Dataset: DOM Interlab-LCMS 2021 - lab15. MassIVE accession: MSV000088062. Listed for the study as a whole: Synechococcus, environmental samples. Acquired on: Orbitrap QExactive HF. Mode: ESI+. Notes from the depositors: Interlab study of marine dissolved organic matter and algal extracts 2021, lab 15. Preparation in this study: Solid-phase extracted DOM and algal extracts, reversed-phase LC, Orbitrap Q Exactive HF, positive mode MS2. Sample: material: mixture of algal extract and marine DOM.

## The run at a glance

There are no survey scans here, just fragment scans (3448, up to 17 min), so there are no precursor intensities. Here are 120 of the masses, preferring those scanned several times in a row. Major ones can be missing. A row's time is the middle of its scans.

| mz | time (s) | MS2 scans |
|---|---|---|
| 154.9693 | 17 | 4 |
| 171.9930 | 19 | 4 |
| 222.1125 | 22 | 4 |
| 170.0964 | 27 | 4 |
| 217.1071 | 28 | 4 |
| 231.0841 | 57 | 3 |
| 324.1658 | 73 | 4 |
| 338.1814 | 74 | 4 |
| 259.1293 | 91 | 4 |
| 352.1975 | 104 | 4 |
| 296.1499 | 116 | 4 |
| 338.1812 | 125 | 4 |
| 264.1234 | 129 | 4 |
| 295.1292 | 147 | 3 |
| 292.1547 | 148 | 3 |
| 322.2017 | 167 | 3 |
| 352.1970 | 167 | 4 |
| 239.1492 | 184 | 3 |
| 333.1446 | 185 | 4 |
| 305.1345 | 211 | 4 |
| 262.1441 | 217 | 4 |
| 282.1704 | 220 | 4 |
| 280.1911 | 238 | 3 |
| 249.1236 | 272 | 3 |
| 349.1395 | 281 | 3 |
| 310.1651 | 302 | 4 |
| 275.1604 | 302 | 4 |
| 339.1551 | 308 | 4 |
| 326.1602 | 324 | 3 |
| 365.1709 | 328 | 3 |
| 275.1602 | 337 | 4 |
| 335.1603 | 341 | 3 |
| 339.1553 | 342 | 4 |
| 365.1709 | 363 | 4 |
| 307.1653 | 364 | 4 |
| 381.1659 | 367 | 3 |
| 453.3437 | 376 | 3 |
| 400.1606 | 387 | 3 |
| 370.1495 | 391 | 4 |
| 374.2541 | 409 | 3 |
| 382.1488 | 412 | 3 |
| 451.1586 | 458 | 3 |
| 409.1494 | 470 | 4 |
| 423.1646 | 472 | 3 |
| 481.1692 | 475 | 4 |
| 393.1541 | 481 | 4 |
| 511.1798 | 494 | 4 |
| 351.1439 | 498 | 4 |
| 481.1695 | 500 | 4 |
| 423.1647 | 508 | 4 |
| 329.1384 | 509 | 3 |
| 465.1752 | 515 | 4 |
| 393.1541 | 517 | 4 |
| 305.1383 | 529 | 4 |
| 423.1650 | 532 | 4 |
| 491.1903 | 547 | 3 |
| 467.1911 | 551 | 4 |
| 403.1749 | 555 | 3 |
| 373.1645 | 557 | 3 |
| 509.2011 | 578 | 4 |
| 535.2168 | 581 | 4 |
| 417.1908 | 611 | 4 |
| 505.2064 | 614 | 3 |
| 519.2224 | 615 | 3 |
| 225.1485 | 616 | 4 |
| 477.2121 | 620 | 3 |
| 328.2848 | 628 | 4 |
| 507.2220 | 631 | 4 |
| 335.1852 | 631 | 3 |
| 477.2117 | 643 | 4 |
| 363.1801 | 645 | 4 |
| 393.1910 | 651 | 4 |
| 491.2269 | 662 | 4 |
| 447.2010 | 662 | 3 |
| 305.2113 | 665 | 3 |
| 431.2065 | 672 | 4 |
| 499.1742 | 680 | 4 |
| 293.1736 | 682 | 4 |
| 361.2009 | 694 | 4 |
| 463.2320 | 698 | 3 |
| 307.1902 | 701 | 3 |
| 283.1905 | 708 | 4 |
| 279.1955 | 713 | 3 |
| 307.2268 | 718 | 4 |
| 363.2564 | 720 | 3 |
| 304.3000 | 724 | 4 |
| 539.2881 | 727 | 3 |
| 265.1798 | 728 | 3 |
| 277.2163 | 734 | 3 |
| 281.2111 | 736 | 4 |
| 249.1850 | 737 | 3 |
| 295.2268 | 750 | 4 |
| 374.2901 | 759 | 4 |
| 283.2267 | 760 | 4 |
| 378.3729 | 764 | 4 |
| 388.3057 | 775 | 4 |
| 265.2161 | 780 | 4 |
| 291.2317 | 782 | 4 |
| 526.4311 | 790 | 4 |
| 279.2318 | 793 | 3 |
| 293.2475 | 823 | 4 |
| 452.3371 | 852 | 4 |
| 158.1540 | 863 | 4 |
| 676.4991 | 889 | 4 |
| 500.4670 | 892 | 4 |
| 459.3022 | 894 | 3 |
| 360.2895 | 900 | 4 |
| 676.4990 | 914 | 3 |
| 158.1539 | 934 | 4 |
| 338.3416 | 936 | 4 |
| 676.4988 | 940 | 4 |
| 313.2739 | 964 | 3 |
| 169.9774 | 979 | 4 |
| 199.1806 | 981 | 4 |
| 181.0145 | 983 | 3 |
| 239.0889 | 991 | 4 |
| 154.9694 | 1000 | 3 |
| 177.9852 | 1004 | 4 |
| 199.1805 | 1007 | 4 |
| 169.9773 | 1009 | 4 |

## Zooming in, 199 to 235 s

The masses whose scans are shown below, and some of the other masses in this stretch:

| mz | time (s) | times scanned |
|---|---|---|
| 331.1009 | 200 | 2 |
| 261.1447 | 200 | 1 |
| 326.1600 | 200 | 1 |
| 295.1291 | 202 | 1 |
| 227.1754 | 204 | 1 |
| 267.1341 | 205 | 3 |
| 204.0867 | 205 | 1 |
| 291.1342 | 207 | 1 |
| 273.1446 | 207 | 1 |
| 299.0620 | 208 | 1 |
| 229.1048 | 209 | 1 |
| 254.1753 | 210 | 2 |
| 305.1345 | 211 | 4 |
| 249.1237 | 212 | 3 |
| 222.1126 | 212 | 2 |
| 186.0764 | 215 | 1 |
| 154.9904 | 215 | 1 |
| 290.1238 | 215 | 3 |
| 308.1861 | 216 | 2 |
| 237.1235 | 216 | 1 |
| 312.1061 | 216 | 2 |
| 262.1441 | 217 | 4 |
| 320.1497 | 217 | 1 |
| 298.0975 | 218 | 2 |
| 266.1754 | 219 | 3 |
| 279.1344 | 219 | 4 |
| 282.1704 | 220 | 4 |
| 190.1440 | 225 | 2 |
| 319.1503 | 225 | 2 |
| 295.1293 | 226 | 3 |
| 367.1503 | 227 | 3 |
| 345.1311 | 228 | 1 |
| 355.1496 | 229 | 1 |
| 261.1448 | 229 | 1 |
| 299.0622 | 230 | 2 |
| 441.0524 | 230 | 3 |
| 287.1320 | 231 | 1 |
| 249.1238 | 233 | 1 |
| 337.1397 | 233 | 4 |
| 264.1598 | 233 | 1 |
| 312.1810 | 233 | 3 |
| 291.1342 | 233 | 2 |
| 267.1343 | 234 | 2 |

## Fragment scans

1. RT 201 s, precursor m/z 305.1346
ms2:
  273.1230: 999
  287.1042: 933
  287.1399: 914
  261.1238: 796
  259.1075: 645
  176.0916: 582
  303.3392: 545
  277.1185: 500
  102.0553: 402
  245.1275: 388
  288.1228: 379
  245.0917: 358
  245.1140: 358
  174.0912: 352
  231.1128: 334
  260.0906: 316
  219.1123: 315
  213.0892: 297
Losses from the precursor: C2H4O2 to 245.1140, C5H7NO3 to 176.0916, C8H13NO5 to 102.0553. Small ions: 102.0553 C4H8NO2+. No formula scored well. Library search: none.

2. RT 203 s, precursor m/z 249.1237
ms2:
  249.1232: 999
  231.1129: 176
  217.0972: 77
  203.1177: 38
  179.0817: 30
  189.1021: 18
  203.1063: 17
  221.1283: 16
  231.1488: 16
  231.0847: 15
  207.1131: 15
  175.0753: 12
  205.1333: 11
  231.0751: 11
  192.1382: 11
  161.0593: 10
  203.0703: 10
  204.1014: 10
Ion formula C13H17N2O3+; adduct and structure open.
Fragment ions: m/z 249.1232 precursor; m/z 231.1129 C13H15N2O2+ loss of H2O; m/z 221.1283 C12H17N2O2+ loss of CO; m/z 217.0972 C12H13N2O2+ loss of CH4O; m/z 207.1131 C11H15N2O2+ loss of C2H2O; m/z 205.1333 C12H17N2O+ loss of CO2; m/z 204.1014 C12H14NO2+ loss of CH3NO; m/z 203.1177 C12H15N2O+ loss of CH2O2; m/z 203.0703 C12H11O3+ loss of CH6N2; m/z 189.1021 C11H13N2O+ loss of C2H4O2; m/z 179.0817 C9H11N2O2+ loss of C4H6O; m/z 175.0753 C11H11O2+ loss of C2H6N2O; m/z 161.0593 C10H9O2+ loss of C3H8N2O

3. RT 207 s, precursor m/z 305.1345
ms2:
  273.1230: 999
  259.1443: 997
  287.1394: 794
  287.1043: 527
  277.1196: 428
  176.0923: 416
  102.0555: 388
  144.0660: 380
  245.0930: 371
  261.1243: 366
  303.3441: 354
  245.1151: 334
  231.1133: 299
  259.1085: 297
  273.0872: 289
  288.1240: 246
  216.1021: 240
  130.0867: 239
Losses from the precursor: C2H4O2 to 245.1151, C5H7NO3 to 176.0923, C8H13NO5 to 102.0555. Small ions: 144.0660 C6H10NO3+, 130.0867 C6H12NO2+, 102.0555 C4H8NO2+. No formula scored well. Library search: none.

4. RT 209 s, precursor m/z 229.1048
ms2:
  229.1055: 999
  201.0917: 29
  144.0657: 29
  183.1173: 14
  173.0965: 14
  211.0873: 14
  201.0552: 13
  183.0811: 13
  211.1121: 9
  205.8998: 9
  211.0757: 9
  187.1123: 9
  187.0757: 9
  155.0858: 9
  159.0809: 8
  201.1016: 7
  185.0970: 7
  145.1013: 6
Small ions: 155.0858 C12H11+, 145.1013 C11H13+. No formula scored well. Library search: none.

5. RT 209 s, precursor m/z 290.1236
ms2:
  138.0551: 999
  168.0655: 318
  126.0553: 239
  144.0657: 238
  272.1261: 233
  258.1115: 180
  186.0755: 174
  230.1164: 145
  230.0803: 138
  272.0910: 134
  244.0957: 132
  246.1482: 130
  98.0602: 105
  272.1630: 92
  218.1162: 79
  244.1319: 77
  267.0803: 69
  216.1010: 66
Ion C12H20NO7+, likely [M+H]+ of C12H19NO7; structure open.
Fragment ions: m/z 186.0755 C8H12NO4+; m/z 168.0655 C8H10NO3+; m/z 144.0657 C6H10NO3+; m/z 138.0551 C7H8NO2+; m/z 126.0553 C6H8NO2+; m/z 98.0602 C5H8NO+
Candidates for C12H19NO7 [M+H]+, with the chance of each: 11% CC(=O)N(C(=O)C1CC1)C1C(O)OC(CO)C(O)C1O (in silico); 3% C=C(C)C(=O)N(C(C)=O)C1C(O)OC(CO)C(O)C1O (in silico); 86% something else

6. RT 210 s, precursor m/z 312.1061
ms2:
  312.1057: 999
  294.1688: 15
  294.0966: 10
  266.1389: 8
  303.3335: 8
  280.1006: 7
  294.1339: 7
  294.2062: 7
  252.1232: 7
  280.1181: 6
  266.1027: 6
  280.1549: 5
Appears at about the same time as scan 5, and together they fit one molecule, C12H19NO7, as [M+H]+ there and [M+Na]+ here. So this ion is probably C12H19NNaO7+.

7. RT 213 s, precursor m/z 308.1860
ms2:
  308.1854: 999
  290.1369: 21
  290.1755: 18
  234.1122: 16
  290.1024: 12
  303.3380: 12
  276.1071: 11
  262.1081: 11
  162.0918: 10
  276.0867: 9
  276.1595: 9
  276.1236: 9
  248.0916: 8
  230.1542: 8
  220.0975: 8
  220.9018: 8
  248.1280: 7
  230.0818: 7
Ion formula probably C17H26NO4+.

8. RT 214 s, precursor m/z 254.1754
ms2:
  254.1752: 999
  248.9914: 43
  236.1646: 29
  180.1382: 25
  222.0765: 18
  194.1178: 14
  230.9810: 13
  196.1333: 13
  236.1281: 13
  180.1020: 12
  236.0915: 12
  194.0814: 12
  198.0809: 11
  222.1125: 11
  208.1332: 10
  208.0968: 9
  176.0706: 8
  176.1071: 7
Ion formula probably C14H24NO3+. The call may need more than this one scan.

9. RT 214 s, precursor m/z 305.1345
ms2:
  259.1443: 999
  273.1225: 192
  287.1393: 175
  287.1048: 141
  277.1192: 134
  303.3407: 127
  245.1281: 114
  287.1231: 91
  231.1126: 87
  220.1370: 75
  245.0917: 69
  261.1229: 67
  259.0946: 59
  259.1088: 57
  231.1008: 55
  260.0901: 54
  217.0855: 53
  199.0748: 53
No formula scored well. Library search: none.

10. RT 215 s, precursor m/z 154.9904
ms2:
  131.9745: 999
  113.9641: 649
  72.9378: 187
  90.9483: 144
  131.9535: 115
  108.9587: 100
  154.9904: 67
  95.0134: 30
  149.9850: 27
Reads as inorganic or metal-containing ion.

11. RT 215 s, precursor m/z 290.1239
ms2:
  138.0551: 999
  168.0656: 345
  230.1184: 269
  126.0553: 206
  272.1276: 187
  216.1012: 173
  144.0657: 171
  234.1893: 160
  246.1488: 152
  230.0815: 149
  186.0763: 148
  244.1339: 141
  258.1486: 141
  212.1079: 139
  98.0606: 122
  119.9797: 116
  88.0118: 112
Ion formula probably C12H20NO7+.
Fragment ions: m/z 186.0763 C8H12NO4+; m/z 168.0656 C8H10NO3+; m/z 144.0657 C6H10NO3+; m/z 138.0551 C7H8NO2+; m/z 126.0553 C6H8NO2+; m/z 98.0606 C5H8NO+
Candidates for C12H19NO7 [M+H]+, with the chance of each: 14% C=C(C)C(=O)OCC1OC(O)C(NC(C)=O)C(O)C1O; 6% C=C(C)C(=O)OC1OC(CO)C(O)C(O)C1NC(C)=O; 80% something else

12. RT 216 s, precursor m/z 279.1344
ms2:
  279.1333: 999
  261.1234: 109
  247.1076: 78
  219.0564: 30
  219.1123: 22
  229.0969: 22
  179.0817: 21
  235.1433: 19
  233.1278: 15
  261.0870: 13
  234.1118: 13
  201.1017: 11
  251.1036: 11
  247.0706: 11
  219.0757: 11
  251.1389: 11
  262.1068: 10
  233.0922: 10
Ion formula probably C14H19N2O4+.
Fragment ions: m/z 279.1333 precursor; m/z 262.1068 C14H16NO4+ loss of NH3; m/z 261.1234 C14H17N2O3+ loss of H2O; m/z 251.1389 C13H19N2O3+ loss of CO; m/z 251.1036 C12H15N2O4+ loss of C2H4; m/z 247.1076 C13H15N2O3+ loss of CH4O; m/z 233.0922 C12H13N2O3+ loss of C2H6O; m/z 229.0969 C13H13N2O2+; m/z 219.1123 C12H15N2O2+ loss of C2H4O2; m/z 201.1017 C12H13N2O+ loss of C2H6O3; m/z 179.0817 C9H11N2O2+

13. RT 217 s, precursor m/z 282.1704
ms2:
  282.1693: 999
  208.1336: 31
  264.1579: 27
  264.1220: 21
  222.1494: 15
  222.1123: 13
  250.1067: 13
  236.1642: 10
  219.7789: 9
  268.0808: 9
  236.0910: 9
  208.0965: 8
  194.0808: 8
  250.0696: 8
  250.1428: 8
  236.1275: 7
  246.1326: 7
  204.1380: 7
Ion C15H24NO4+, likely [M+H]+ of C15H23NO4; structure open.

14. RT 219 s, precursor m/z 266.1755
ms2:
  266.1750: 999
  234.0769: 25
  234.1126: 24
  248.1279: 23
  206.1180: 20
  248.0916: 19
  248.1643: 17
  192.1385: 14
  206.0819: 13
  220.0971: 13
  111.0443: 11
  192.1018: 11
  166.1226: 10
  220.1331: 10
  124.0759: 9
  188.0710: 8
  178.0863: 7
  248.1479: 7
Ion formula C15H24NO3+; adduct and structure open. A better scan would help confirm this.

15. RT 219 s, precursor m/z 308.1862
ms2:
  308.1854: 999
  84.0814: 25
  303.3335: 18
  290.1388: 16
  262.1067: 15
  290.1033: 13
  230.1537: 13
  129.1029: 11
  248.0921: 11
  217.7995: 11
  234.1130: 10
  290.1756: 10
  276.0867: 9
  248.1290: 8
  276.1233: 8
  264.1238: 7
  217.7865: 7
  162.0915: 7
Ion formula probably C17H26NO4+.

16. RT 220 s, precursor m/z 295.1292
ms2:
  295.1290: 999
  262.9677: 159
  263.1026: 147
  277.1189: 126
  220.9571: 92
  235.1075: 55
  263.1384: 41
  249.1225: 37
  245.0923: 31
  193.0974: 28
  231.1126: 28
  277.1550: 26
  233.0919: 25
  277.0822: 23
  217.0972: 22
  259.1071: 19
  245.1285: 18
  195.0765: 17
Ion C14H19N2O5+, likely [M+H]+ of C14H18N2O5; structure open.
Fragment ions: m/z 295.1290 precursor; m/z 277.1189 C14H17N2O4+ loss of H2O; m/z 263.1026 C13H15N2O4+ loss of CH4O; m/z 245.0923 C13H13N2O3+; m/z 235.1075 C12H15N2O3+ loss of C2H4O2; m/z 233.0919 C12H13N2O3+ loss of C2H6O2; m/z 231.1126 C13H15N2O2+ loss of CH2O2 + H2O; m/z 217.0972 C12H13N2O2+ loss of C2H6O3; m/z 195.0765 C9H11N2O3+; m/z 193.0974 C10H13N2O2+
Candidates for C14H18N2O5 [M+H]+, with the chance of each: 16% Aspartame, COC(=O)C(Cc1ccccc1)NC(=O)C(N)CC(=O)O; 6% Chicamycin A, COc1cc2c(cc1O)NC(OC)C1CC(O)CN1C2=O; 4% COc1cc2c(cc1O)NC(O)C1CCC(OC)N1C2=O; 74% something else

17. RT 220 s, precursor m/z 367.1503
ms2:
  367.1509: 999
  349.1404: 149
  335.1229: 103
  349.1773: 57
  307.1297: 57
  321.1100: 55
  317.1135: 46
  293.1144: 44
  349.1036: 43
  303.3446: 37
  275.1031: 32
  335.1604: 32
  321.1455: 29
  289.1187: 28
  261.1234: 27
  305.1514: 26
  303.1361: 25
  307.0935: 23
Ion formula probably C17H23N2O7+.
Fragment ions: m/z 367.1509 precursor; m/z 349.1404 C17H21N2O6+ loss of H2O; m/z 321.1455 C16H21N2O5+ loss of CH2O2; m/z 321.1100 C15H17N2O6+ loss of C2H6O; m/z 317.1135 C16H17N2O5+; m/z 307.1297 C15H19N2O5+ loss of C2H4O2; m/z 307.0935 C14H15N2O6+ loss of C3H8O; m/z 305.1514 C16H21N2O4+ loss of CH2O3; m/z 293.1144 C14H17N2O5+ loss of C3H6O2; m/z 289.1187 C15H17N2O4+ loss of C2H6O3; m/z 275.1031 C14H15N2O4+ loss of C3H8O3; m/z 261.1234 C14H17N2O3+

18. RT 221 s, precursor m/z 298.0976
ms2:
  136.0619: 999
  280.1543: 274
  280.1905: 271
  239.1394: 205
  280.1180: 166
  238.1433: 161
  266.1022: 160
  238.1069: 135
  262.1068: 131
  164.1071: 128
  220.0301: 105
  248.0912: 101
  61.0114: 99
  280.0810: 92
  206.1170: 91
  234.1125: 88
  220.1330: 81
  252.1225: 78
Tentatively 5'-methylthioadenosine, CSCC1OC(n2cnc3c(N)ncnc32)C(O)C1O or a related isomer (C11H15N5O3S, [M+H]+). Likely class: 5'-deoxyribonucleosides.
Fragment ions: m/z 248.0912 C11H12N4O3+•; m/z 238.1069 C10H14N4O3+•; m/z 220.0301 C8H6N5OS+; m/z 136.0619 C5H6N5+; m/z 61.0114 C2H5S+
Candidates for C11H15N5O3S [M+H]+, with the chance of each: 24% 5'-methylthioadenosine, CSCC1OC(n2cnc3c(N)ncnc32)C(O)C1O; 76% something else

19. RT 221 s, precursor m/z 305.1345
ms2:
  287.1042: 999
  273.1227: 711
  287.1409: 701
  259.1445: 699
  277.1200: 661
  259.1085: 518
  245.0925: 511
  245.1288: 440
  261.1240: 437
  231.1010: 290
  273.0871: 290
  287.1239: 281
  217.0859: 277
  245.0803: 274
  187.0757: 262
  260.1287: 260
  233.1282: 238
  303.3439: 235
Losses from the precursor: H2O to 287.1239. No formula scored well. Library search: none.

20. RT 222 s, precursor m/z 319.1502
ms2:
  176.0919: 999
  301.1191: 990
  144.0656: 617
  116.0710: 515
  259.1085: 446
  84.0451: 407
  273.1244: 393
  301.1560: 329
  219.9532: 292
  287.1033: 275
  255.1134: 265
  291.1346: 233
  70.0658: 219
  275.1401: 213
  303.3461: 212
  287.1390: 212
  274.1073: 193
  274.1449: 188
Ion formula probably C13H23N2O7+.

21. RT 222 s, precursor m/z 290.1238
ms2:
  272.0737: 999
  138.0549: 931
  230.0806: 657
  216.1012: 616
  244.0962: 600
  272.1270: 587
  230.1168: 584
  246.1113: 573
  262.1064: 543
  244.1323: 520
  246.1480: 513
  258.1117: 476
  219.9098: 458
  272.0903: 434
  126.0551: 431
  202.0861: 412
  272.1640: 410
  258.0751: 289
Small ions: 138.0549 C7H8NO2+, 126.0551 C6H8NO2+. No formula scored well. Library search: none.

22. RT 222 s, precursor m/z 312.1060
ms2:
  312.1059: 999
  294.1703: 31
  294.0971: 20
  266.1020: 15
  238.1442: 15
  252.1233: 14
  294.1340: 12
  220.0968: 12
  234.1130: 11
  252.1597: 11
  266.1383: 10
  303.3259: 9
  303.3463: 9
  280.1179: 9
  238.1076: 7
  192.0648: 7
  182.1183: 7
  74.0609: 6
This mass peaks at the same time as that of scan 5, and together they fit one molecule, C12H19NO7, as [M+H]+ there and [M+Na]+ here. Going by this scan only: Losses from the precursor: H2O to 294.0971, CH2O2 to 266.1020. No formula scored well. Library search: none.

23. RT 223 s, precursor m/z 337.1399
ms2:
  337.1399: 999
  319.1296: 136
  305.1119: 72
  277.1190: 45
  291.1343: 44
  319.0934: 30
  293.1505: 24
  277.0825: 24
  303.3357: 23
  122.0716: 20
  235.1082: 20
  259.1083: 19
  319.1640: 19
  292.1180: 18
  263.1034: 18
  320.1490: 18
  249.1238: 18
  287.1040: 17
Ion formula probably C16H21N2O6+.
Fragment ions: m/z 337.1399 precursor; m/z 319.1296 C16H19N2O5+ loss of H2O; m/z 293.1505 C15H21N2O4+ loss of CO2; m/z 292.1180 C15H18NO5+ loss of CH3NO; m/z 291.1343 C15H19N2O4+ loss of CH2O2; m/z 287.1040 C15H15N2O4+; m/z 277.1190 C14H17N2O4+ loss of C2H4O2; m/z 277.0825 C13H13N2O5+ loss of C3H8O; m/z 263.1034 C13H15N2O4+ loss of C3H6O2; m/z 259.1083 C14H15N2O3+ loss of C2H6O3; m/z 249.1238 C13H17N2O3+ loss of C3H4O3; m/z 235.1082 C12H15N2O3+

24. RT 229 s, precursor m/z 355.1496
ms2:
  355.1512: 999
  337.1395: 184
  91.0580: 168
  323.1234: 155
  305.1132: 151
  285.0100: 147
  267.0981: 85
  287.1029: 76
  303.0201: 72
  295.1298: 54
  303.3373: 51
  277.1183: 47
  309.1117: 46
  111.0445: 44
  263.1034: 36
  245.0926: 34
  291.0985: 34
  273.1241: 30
Ion formula probably C16H23N2O7+. Another ion of the same compound would help confirm this.
Fragment ions: m/z 355.1512 precursor; m/z 337.1395 C16H21N2O6+ loss of H2O; m/z 323.1234 C15H19N2O6+ loss of CH4O; m/z 305.1132 C15H17N2O5+; m/z 295.1298 C14H19N2O5+ loss of C2H4O2; m/z 291.0985 C14H15N2O5+; m/z 287.1029 C15H15N2O4+; m/z 277.1183 C14H17N2O4+ loss of C2H6O3; m/z 273.1241 C15H17N2O3+; m/z 267.0981 C12H15N2O5+ loss of C4H8O2; m/z 263.1034 C13H15N2O4+ loss of C3H8O3; m/z 245.0926 C13H13N2O3+; m/z 111.0445 C6H7O2+

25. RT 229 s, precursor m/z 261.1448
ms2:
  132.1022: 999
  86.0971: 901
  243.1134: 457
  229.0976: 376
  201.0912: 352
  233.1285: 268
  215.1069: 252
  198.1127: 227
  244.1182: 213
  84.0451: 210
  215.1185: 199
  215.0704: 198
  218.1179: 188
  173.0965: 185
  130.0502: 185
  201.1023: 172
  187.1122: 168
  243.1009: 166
Tentatively gamma-Glutamylleucine, CC(C)CC(NC(=O)CCC(N)C(=O)O)C(=O)O or a related isomer (C11H20N2O5, [M+H]+).

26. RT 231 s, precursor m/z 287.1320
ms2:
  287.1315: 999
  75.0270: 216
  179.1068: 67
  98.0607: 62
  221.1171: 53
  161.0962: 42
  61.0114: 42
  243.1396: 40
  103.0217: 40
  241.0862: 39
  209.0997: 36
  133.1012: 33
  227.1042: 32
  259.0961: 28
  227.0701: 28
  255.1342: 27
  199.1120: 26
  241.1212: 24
Small ions: 133.1012 C10H13+, 98.0607 C5H8NO+. No formula scored well. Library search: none.

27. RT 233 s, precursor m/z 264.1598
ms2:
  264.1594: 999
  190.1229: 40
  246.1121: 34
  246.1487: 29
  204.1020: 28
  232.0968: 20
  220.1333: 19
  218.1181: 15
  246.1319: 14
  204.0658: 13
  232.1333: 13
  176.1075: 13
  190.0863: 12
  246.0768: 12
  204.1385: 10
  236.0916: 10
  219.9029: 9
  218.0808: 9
Ion C15H22NO3+, likely [M+H]+ of C15H21NO3; structure open.
Fragment ions: m/z 264.1594 precursor; m/z 246.1487 C15H20NO2+ loss of H2O; m/z 232.1333 C14H18NO2+ loss of CH4O; m/z 220.1333 C13H18NO2+ loss of C2H4O; m/z 218.1181 C13H16NO2+ loss of C2H6O; m/z 204.1385 C13H18NO+ loss of C2H4O2; m/z 204.1020 C12H14NO2+ loss of C3H8O; m/z 190.1229 C12H16NO+ loss of C3H6O2; m/z 190.0863 C11H12NO2+ loss of C4H10O; m/z 176.1075 C11H14NO+ loss of C4H8O2

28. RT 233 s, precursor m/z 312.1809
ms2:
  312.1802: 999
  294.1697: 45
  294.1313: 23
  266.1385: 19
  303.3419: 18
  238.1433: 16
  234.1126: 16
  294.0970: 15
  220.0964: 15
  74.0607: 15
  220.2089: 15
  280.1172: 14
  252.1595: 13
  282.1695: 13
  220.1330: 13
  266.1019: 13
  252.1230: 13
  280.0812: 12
Ion formula probably C16H26NO5+.
Fragment ions: m/z 312.1802 precursor; m/z 294.1697 C16H24NO4+ loss of H2O; m/z 282.1695 C15H24NO4+ loss of CH2O; m/z 266.1385 C14H20NO4+ loss of C2H6O; m/z 252.1595 C14H22NO3+ loss of C2H4O2; m/z 252.1230 C13H18NO4+ loss of C3H8O; m/z 238.1433 C13H20NO3+ loss of C3H6O2; m/z 234.1126 C13H16NO3+; m/z 220.1330 C13H18NO2+ loss of C3H8O3; m/z 74.0607 C3H8NO+

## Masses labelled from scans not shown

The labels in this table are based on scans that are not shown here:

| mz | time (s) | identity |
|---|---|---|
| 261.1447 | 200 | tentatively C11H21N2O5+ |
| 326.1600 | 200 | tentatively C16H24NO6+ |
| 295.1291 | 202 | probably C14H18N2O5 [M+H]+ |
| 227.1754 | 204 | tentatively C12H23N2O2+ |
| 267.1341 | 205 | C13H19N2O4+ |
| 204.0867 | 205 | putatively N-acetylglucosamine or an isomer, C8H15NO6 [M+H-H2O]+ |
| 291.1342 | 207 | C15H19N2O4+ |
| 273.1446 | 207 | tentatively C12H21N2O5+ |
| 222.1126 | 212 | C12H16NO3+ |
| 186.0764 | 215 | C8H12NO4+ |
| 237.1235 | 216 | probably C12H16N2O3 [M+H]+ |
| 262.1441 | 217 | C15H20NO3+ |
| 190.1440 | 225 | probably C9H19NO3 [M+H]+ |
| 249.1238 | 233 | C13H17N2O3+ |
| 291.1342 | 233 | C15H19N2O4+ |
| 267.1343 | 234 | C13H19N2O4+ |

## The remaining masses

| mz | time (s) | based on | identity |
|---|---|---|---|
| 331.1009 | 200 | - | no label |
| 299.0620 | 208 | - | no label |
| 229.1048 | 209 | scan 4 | no label |
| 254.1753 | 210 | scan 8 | tentatively C14H24NO3+ |
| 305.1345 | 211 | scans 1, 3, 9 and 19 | no label |
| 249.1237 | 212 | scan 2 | C13H17N2O3+ |
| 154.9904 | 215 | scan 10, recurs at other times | probably an inorganic or metal-containing ion (perhaps background, or a peak's tail) |
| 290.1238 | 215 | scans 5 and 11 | probably C12H19NO7 [M+H]+ |
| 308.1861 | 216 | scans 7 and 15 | tentatively C17H26NO4+ |
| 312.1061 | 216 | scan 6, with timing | probably [M+Na]+ of the molecule that gives 290.1238 (C12H19NO7) |
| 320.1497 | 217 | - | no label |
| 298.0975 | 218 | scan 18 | tentatively 5'-methylthioadenosine or an isomer, C11H15N5O3S [M+H]+ |
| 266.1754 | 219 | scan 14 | probably C15H24NO3+ |
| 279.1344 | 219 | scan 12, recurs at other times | tentatively C14H19N2O4+ (perhaps background, or a peak's tail) |
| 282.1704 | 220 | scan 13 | probably C15H23NO4 [M+H]+ |
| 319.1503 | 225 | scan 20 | tentatively C13H23N2O7+ |
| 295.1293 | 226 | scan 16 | probably C14H18N2O5 [M+H]+ |
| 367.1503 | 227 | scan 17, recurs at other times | tentatively C17H23N2O7+ (perhaps background, or a peak's tail) |
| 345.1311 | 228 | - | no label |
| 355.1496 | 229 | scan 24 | tentatively C16H23N2O7+ |
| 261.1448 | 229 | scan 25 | tentatively gamma-Glutamylleucine or an isomer, C11H20N2O5 [M+H]+ |
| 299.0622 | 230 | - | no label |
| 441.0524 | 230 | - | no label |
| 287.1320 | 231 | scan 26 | no label |
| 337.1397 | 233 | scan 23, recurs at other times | tentatively C16H21N2O6+ (perhaps background, or a peak's tail) |
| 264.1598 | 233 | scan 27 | probably C15H21NO3 [M+H]+ |
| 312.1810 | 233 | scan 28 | tentatively C16H26NO5+ |

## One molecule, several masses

- At 215 s, 2 masses probably come from one molecule, C12H19NO7: 290.1238 [M+H]+ and 312.1061 [M+Na]+.